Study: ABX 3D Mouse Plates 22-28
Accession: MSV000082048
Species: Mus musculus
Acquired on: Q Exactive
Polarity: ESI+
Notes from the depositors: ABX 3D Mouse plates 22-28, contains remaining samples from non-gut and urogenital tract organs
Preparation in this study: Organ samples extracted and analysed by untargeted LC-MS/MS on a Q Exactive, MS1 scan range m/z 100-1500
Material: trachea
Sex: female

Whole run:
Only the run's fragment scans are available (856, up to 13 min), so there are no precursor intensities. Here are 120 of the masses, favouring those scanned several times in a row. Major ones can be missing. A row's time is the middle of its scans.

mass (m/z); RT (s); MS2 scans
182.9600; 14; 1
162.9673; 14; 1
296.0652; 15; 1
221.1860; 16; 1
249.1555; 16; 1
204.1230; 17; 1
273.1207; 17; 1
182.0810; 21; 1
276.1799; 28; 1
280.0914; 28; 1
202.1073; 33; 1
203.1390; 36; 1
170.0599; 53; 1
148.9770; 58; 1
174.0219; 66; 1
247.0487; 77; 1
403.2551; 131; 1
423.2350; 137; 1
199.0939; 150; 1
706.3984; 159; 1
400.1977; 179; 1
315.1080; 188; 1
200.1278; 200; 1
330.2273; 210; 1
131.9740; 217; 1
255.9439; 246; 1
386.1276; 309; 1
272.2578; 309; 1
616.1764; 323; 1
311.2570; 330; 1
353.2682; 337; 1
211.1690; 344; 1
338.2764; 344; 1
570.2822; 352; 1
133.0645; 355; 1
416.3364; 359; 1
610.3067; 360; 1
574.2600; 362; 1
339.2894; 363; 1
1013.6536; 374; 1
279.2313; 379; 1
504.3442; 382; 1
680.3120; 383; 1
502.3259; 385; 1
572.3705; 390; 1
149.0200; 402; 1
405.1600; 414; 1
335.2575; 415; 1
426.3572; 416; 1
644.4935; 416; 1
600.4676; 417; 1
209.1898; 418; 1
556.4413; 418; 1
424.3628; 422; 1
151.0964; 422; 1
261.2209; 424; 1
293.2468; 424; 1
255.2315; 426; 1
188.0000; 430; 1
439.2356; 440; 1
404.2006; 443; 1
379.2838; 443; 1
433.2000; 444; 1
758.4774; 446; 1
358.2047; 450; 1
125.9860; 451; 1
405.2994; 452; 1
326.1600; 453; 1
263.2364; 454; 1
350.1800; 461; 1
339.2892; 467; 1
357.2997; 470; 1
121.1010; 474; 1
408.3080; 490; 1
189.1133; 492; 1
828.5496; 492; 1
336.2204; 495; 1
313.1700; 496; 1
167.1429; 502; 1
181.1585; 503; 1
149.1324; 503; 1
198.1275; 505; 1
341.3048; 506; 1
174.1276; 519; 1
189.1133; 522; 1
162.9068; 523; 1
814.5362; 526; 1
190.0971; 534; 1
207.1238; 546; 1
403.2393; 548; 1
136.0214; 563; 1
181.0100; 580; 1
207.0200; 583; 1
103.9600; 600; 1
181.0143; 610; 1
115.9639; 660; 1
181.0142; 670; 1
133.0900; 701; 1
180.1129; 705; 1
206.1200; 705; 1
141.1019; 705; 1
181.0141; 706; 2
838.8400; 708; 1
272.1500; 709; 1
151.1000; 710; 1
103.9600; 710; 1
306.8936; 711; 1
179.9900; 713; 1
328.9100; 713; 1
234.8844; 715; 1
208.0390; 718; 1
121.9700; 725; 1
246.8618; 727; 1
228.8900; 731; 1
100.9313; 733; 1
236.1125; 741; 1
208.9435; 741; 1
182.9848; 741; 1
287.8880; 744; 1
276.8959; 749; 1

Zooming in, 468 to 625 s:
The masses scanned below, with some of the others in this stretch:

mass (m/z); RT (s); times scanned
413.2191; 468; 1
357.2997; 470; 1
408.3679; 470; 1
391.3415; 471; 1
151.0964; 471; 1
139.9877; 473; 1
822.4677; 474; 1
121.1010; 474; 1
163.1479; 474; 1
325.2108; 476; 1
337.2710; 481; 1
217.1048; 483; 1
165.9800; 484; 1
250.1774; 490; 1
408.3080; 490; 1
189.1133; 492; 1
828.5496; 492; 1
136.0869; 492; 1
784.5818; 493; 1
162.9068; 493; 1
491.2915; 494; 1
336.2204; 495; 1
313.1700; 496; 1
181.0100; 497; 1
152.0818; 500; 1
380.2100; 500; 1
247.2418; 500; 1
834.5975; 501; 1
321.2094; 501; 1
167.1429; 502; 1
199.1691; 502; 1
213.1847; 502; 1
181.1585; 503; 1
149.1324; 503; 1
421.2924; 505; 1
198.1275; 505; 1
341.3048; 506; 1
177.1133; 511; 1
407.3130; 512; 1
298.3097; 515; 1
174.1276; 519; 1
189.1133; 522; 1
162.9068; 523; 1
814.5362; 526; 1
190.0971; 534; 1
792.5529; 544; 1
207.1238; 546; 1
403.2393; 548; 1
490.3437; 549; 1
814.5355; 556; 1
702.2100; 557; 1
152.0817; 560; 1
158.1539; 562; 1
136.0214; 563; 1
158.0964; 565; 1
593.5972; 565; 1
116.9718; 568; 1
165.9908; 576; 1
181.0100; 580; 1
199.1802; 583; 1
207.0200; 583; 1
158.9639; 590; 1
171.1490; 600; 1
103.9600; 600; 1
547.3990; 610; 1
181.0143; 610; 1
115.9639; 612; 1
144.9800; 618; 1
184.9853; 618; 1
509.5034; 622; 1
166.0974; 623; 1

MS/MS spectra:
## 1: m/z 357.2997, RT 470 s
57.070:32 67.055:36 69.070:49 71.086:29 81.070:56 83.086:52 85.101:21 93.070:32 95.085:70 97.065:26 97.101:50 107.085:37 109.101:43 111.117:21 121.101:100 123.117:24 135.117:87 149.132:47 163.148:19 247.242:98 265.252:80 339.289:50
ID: [M+H]+ of MG 18:1, C21H40O4; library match, given at the level the spectrum supports. Double-bond position and branching are not determined.
Annotated peaks: 57.070: C4H9+; 67.055: C5H7+; 69.070: C5H9+; 71.086: C5H11+; 81.070: C6H9+; 83.086: C6H11+; 85.101: C6H13+; 93.070: C7H9+; 95.085: C7H11+; 97.065: C6H9O+; 97.101: C7H13+; 107.085: C8H11+; 109.101: C8H13+; 111.117: C8H15+; 121.101: C9H13+; 123.117: C9H15+; 135.117: C10H15+; 149.132: C11H17+; 163.148: C12H19+; 247.242: C18H31+; 265.252: C18H33O+ loss of C3H8O3; 339.289: C21H39O3+ loss of H2O

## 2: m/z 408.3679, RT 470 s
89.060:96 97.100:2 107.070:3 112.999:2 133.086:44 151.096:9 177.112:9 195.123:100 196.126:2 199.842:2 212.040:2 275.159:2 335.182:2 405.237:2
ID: Tentatively 2-[2-[2-(2-tetradecoxyethoxy)ethoxy]ethoxy]ethanol, CCCCCCCCCCCCCCOCCOCCOCCOCCO or a related isomer (C22H46O5, [M+NH4]+). (p = 0.64). Class: Organooxygen compounds.
Annotated peaks: 151.096: C6H15O4+; 195.123: C8H19O5+

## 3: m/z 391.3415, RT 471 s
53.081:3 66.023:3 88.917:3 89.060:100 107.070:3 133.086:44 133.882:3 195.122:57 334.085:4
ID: Comes out with scan 2, and the two masses fit one molecule, C22H46O5, as [M+NH4]+ there and [M+H]+ here. [M+H]+ of C22H46O5; probably 2-[2-[2-(2-tetradecoxyethoxy)ethoxy]ethoxy]ethanol, CCCCCCCCCCCCCCOCCOCCOCCOCCO or a near isomer. (p = 0.72).
Annotated peaks: 195.122: C8H19O5+

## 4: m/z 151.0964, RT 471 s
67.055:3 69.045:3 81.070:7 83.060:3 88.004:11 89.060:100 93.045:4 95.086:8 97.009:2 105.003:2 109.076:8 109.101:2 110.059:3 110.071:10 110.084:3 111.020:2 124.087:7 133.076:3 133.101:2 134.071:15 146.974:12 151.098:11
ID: [M+H]+ of C6H14O4, probably Triethylene glycol, OCCOCCOCCO. (p = 0.81).
Candidates for C6H14O4 [M+H]+, with the chance of each: Triethylene glycol, OCCOCCOCCO (81%); not listed (19%)
Annotated peaks: 89.060: C4H9O2+ loss of C2H6O2; 151.098: C6H15O4+ precursor

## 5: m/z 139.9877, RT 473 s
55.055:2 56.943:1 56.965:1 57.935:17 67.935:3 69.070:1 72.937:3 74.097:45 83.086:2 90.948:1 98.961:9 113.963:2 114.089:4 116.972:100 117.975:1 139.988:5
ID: Reads as inorganic or metal-containing ion. (p = 0.80)

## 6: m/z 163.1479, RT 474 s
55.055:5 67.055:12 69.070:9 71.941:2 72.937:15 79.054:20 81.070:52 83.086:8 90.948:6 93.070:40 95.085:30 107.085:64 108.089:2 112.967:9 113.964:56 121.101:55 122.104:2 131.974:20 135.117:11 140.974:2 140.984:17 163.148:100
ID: Ion formula C12H19+; adduct and structure open. (p = 0.99).
Annotated peaks: 55.055: C4H7+; 67.055: C5H7+ loss of C7H12; 69.070: C5H9+ loss of C7H10; 79.054: C6H7+ loss of C6H12; 81.070: C6H9+ loss of C6H10; 83.086: C6H11+ loss of C6H8; 93.070: C7H9+ loss of C5H10; 95.085: C7H11+ loss of C5H8; 107.085: C8H11+ loss of C4H8; 121.101: C9H13+ loss of C3H6; 135.117: C10H15+ loss of C2H4; 163.148: C12H19+ precursor

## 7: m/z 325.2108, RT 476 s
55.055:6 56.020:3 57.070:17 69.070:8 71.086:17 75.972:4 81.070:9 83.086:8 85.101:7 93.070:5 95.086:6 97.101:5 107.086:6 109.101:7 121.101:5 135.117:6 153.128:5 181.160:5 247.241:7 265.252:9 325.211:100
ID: Ion formula probably C17H29N2O4+. This scan alone may not settle the call. (p = 0.72).
Annotated peaks: 55.055: C4H7+; 57.070: C4H9+; 69.070: C5H9+; 71.086: C5H11+; 81.070: C6H9+; 83.086: C6H11+; 85.101: C6H13+; 93.070: C7H9+; 95.086: C7H11+; 97.101: C7H13+; 107.086: C8H11+; 109.101: C8H13+; 121.101: C9H13+; 135.117: C10H15+; 153.128: C10H17O+; 325.211: C17H29N2O4+ precursor

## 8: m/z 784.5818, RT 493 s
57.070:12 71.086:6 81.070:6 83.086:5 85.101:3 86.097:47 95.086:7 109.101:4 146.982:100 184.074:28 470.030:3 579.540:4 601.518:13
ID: Tentative: PC 34:0 (C42H84NO8P, [M+Na]+).
Annotated peaks: 71.086: C5H11+; 81.070: C6H9+; 83.086: C6H11+; 85.101: C6H13+; 86.097: C5H12N+; 95.086: C7H11+; 109.101: C8H13+; 146.982: C2H5NaO4P+

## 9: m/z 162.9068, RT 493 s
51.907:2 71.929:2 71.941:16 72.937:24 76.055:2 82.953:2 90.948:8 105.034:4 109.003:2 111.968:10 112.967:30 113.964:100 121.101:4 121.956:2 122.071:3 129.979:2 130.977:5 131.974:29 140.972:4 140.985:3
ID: Reads as inorganic or metal-containing ion. (p = 0.80)

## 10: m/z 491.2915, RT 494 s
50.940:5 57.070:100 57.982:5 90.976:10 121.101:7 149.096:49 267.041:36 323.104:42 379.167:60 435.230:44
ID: Likely formula C28H43O5P ([M+H]+, ion C28H44O5P+). (p = 0.97).
Annotated peaks: 57.070: C4H9+; 121.101: C9H13+; 149.096: C10H13O+; 267.041: C12H12O5P+; 323.104: C16H20O5P+; 379.167: C20H28O5P+; 435.230: C24H36O5P+ loss of C4H8

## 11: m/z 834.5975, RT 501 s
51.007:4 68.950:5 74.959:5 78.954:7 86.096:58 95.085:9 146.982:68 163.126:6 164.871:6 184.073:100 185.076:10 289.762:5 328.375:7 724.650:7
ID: Ion formula probably C46H86NNaO8P+. (p = 0.63). Class: Glycerophospholipids.
Annotated peaks: 86.096: C5H12N+; 95.085: C7H11+; 146.982: C2H5NaO4P+

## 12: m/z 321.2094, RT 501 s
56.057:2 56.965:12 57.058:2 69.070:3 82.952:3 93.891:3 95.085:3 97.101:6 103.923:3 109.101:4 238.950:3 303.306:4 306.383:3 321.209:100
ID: Fragments with one fitting formula: 109.101 C8H13+, 97.101 C7H13+, 95.085 C7H11+, 69.070 C5H9+. No formula scored well. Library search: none.

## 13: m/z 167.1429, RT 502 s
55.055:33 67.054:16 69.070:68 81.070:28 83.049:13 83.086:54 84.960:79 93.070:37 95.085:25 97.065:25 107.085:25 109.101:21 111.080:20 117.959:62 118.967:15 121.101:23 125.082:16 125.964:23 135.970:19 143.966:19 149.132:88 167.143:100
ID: Ion formula C11H19O+; adduct and structure open. (p = 1.00).
Annotated peaks: 55.055: C4H7+; 67.054: C5H7+; 69.070: C5H9+ loss of C6H10O; 81.070: C6H9+ loss of C5H10O; 83.049: C5H7O+ loss of C6H12; 83.086: C6H11+ loss of C5H8O; 93.070: C7H9+ loss of C4H10O; 95.085: C7H11+ loss of C4H8O; 97.065: C6H9O+ loss of C5H10; 107.085: C8H11+ loss of C3H8O; 109.101: C8H13+ loss of C3H6O; 111.080: C7H11O+ loss of C4H8; 121.101: C9H13+ loss of C2H6O; 149.132: C11H17+ loss of H2O; 167.143: C11H19O+ precursor

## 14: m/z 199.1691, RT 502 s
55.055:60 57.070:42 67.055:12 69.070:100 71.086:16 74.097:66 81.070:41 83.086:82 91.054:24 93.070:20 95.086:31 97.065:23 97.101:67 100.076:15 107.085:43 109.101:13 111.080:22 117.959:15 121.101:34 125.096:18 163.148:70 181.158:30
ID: Ion formula C12H23O2+; adduct and structure open. (p = 1.00).
Annotated peaks: 55.055: C4H7+; 57.070: C4H9+; 67.055: C5H7+; 69.070: C5H9+; 71.086: C5H11+; 81.070: C6H9+; 83.086: C6H11+; 91.054: C7H7+; 93.070: C7H9+; 95.086: C7H11+; 97.065: C6H9O+; 97.101: C7H13+; 107.085: C8H11+; 109.101: C8H13+ loss of C4H10O2; 111.080: C7H11O+ loss of C5H12O; 121.101: C9H13+; 125.096: C8H13O+ loss of C4H10O; 163.148: C12H19+ loss of 2 H2O; 181.158: C12H21O+ loss of H2O

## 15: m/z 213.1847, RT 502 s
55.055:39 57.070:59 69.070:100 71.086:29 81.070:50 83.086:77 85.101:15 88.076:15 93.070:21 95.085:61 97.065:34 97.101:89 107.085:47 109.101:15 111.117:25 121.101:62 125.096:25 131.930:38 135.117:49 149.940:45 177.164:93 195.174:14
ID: Ion formula C13H25O2+; adduct and structure open. (p = 1.00).
Candidates, with the chance of each: 13-Hydroxytridecanoic acid, O=C(O)CCCCCCCCCCCCO as [M+H-H2O]+ (4%); delta-Tridecalactone, CCCCCCCCC1CCCC(=O)O1 as [M+H]+ (4%); 8-hydroxytridecanoic acid, CCCCCC(O)CCCCCCC(=O)O as [M+H-H2O]+ (3%); not listed (89%)
Annotated peaks: 55.055: C4H7+; 57.070: C4H9+; 69.070: C5H9+; 71.086: C5H11+; 81.070: C6H9+; 83.086: C6H11+; 85.101: C6H13+; 93.070: C7H9+; 95.085: C7H11+; 97.065: C6H9O+; 97.101: C7H13+; 107.085: C8H11+; 109.101: C8H13+; 111.117: C8H15+; 125.096: C8H13O+ loss of C5H12O; 135.117: C10H15+; 177.164: C13H21+ loss of 2 H2O; 195.174: C13H23O+ loss of H2O

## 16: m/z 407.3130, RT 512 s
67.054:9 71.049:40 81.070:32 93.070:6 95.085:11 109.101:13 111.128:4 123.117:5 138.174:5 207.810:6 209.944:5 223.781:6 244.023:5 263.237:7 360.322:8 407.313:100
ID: Ion formula probably C25H43O4+. This scan alone may not settle the call. (p = 0.68).
Annotated peaks: 67.054: C5H7+; 71.049: C4H7O+; 81.070: C6H9+; 93.070: C7H9+; 95.085: C7H11+; 109.101: C8H13+; 123.117: C9H15+; 263.237: C18H31O+; 407.313: C25H43O4+ precursor

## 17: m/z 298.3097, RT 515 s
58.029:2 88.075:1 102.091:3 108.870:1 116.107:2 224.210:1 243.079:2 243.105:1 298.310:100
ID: Ion formula C19H40NO+; adduct and structure open. (p = 0.99).
Candidates for C19H39NO [M+H]+, with the chance of each: N-heptadecylacetamide, CCCCCCCCCCCCCCCCCNC(C)=O (10%); N-methyloctadecanamide, CCCCCCCCCCCCCCCCCC(=O)NC (7%); Tridemorph, CCCCCCCCCCCCCN1CC(C)OC(C)C1 (7%); N-pentadecylbutanamide, CCCCCCCCCCCCCCCNC(=O)CCC (5%); not listed (71%)
Annotated peaks: 58.029: C2H4NO+; 88.075: C4H10NO+; 102.091: C5H12NO+; 116.107: C6H14NO+; 298.310: C19H40NO+ precursor

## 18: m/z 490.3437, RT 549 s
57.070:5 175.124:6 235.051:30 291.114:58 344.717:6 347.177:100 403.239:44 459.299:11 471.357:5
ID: Ion formula probably C29H49NO3P+. Another ion of the same compound would help confirm this. (p = 0.87).
Annotated peaks: 57.070: C4H9+; 235.051: C12H12O3P+; 291.114: C16H20O3P+; 347.177: C20H28O3P+; 403.239: C24H36O3P+ loss of C5H13N

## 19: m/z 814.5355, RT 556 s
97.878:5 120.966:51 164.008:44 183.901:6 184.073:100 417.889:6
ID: Ion formula C45H78NNaO8P+; adduct and structure open. Another ion of the same compound would help confirm this. (p = 0.93).
Annotated peaks: 164.008: C2H8NNaO4P+

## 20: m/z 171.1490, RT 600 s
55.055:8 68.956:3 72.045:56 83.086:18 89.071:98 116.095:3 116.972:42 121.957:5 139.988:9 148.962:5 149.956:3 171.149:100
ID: Tentatively 3-Cyclohexyl-1,1-dimethylurea, CN(C)C(=O)NC1CCCCC1 (C9H18N2O, [M+H]+). (p = 0.57).
Candidates for C9H18N2O [M+H]+, with the chance of each: 3-Cyclohexyl-1,1-dimethylurea, CN(C)C(=O)NC1CCCCC1 (57%); not listed (43%)
Annotated peaks: 55.055: C4H7+; 72.045: C3H6NO+ loss of C6H13N; 83.086: C6H11+ loss of C3H8N2O; 89.071: C3H9N2O+ loss of C6H10; 171.149: C9H19N2O+ precursor

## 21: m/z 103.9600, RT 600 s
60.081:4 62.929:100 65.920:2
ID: Reads as inorganic or metal-containing ion. This scan alone may not settle the call. (p = 0.78)

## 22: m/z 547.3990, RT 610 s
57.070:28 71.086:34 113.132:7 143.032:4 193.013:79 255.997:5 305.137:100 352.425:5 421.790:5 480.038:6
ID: Likely formula C33H54O6 ([M+H]+, ion C33H55O6+). (p = 0.99).
Annotated peaks: 57.070: C4H9+; 71.086: C5H11+; 113.132: C8H17+; 193.013: C9H5O5+; 305.137: C17H21O5+

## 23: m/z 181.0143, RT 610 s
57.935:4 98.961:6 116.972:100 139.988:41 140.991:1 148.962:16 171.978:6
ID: Reads as inorganic or metal-containing ion. (p = 0.80)

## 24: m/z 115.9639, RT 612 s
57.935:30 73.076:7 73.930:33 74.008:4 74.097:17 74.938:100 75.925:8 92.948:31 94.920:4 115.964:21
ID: Reads as inorganic or metal-containing ion. (p = 0.80)

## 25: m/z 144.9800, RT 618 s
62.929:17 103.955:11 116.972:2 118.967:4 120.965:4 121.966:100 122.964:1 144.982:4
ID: Reads as inorganic or metal-containing ion. (p = 0.80)

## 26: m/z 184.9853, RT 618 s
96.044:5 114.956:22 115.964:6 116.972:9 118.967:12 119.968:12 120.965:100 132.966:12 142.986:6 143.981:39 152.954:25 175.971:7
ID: Reads as inorganic or metal-containing ion. (p = 0.80)

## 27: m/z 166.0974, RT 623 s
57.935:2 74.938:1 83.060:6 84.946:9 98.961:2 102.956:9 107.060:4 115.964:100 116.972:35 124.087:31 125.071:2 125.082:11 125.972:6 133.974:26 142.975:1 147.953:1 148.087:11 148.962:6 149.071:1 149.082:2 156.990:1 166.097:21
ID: Ion formula C8H12N3O+; adduct and structure open. This scan alone may not settle the call. Much of the strong signal is not assigned to this ion.

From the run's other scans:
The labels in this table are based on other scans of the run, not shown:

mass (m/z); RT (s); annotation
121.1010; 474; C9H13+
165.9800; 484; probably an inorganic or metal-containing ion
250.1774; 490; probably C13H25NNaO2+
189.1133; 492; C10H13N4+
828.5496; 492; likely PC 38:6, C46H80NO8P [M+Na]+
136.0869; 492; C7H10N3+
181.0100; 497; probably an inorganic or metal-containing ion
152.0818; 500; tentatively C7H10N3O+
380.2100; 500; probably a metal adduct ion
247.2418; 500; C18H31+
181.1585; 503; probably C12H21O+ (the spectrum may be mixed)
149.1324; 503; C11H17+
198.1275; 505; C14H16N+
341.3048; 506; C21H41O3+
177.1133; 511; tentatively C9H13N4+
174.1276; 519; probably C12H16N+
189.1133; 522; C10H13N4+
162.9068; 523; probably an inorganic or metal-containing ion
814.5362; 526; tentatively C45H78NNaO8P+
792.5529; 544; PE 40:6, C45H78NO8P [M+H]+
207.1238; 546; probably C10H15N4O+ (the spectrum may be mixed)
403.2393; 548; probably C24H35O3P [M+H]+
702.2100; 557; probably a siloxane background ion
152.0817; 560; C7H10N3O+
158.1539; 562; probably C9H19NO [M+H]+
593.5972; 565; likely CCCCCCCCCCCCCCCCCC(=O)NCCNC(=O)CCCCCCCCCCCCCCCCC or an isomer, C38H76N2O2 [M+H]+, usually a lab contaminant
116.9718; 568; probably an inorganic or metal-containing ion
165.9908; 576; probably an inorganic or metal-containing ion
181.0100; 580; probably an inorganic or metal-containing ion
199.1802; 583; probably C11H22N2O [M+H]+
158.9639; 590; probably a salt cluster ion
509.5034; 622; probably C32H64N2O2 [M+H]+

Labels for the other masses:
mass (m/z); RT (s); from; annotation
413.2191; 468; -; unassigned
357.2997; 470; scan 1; putatively MG 18:1, C21H40O4 [M+H]+
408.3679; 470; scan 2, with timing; probably [M+NH4]+ of the molecule that gives 391.3415 (C22H46O5), usually a lab contaminant
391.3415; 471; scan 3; likely 2-[2-[2-(2-tetradecoxyethoxy)ethoxy]ethoxy]ethanol or an isomer, C22H46O5 [M+H]+, usually a lab contaminant
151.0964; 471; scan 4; likely Triethylene glycol, C6H14O4 [M+H]+, usually a lab contaminant
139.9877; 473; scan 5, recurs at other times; probably an inorganic or metal-containing ion (perhaps background, or a peak's tail)
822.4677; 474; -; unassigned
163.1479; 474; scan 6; C12H19+
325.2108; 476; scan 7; tentatively C17H29N2O4+
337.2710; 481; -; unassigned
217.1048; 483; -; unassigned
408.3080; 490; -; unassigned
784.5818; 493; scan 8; tentatively PC 34:0 or an isomer, C42H84NO8P [M+Na]+
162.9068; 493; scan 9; probably an inorganic or metal-containing ion
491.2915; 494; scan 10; probably C28H43O5P [M+H]+
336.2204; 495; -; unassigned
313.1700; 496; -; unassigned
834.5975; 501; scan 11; tentatively C46H86NNaO8P+
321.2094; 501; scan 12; unassigned
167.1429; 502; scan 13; C11H19O+
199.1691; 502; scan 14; C12H23O2+
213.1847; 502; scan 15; C13H25O2+
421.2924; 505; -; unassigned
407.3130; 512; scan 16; tentatively C25H43O4+
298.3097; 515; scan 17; C19H40NO+
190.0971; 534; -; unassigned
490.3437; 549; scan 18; tentatively C29H49NO3P+
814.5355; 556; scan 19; probably C45H78NNaO8P+
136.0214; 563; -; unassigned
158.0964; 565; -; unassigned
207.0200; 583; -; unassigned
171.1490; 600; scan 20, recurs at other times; tentatively 3-Cyclohexyl-1,1-dimethylurea, C9H18N2O [M+H]+ (perhaps background, or a peak's tail)
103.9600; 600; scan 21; probably an inorganic or metal-containing ion
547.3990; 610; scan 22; probably C33H54O6 [M+H]+
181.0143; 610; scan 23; probably an inorganic or metal-containing ion
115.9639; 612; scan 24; probably an inorganic or metal-containing ion
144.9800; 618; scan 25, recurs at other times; probably an inorganic or metal-containing ion (perhaps background, or a peak's tail)
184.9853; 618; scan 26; probably an inorganic or metal-containing ion
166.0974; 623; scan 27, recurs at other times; probably C8H12N3O+ (the spectrum may be mixed) (perhaps background, or a peak's tail)

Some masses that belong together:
- At 471 s, 2 masses probably come from one molecule, likely 2-[2-[2-(2-tetradecoxyethoxy)ethoxy]ethoxy]ethanol or an isomer (C22H46O5), usually a lab contaminant: 391.3415 [M+H]+ and 408.3679 [M+NH4]+.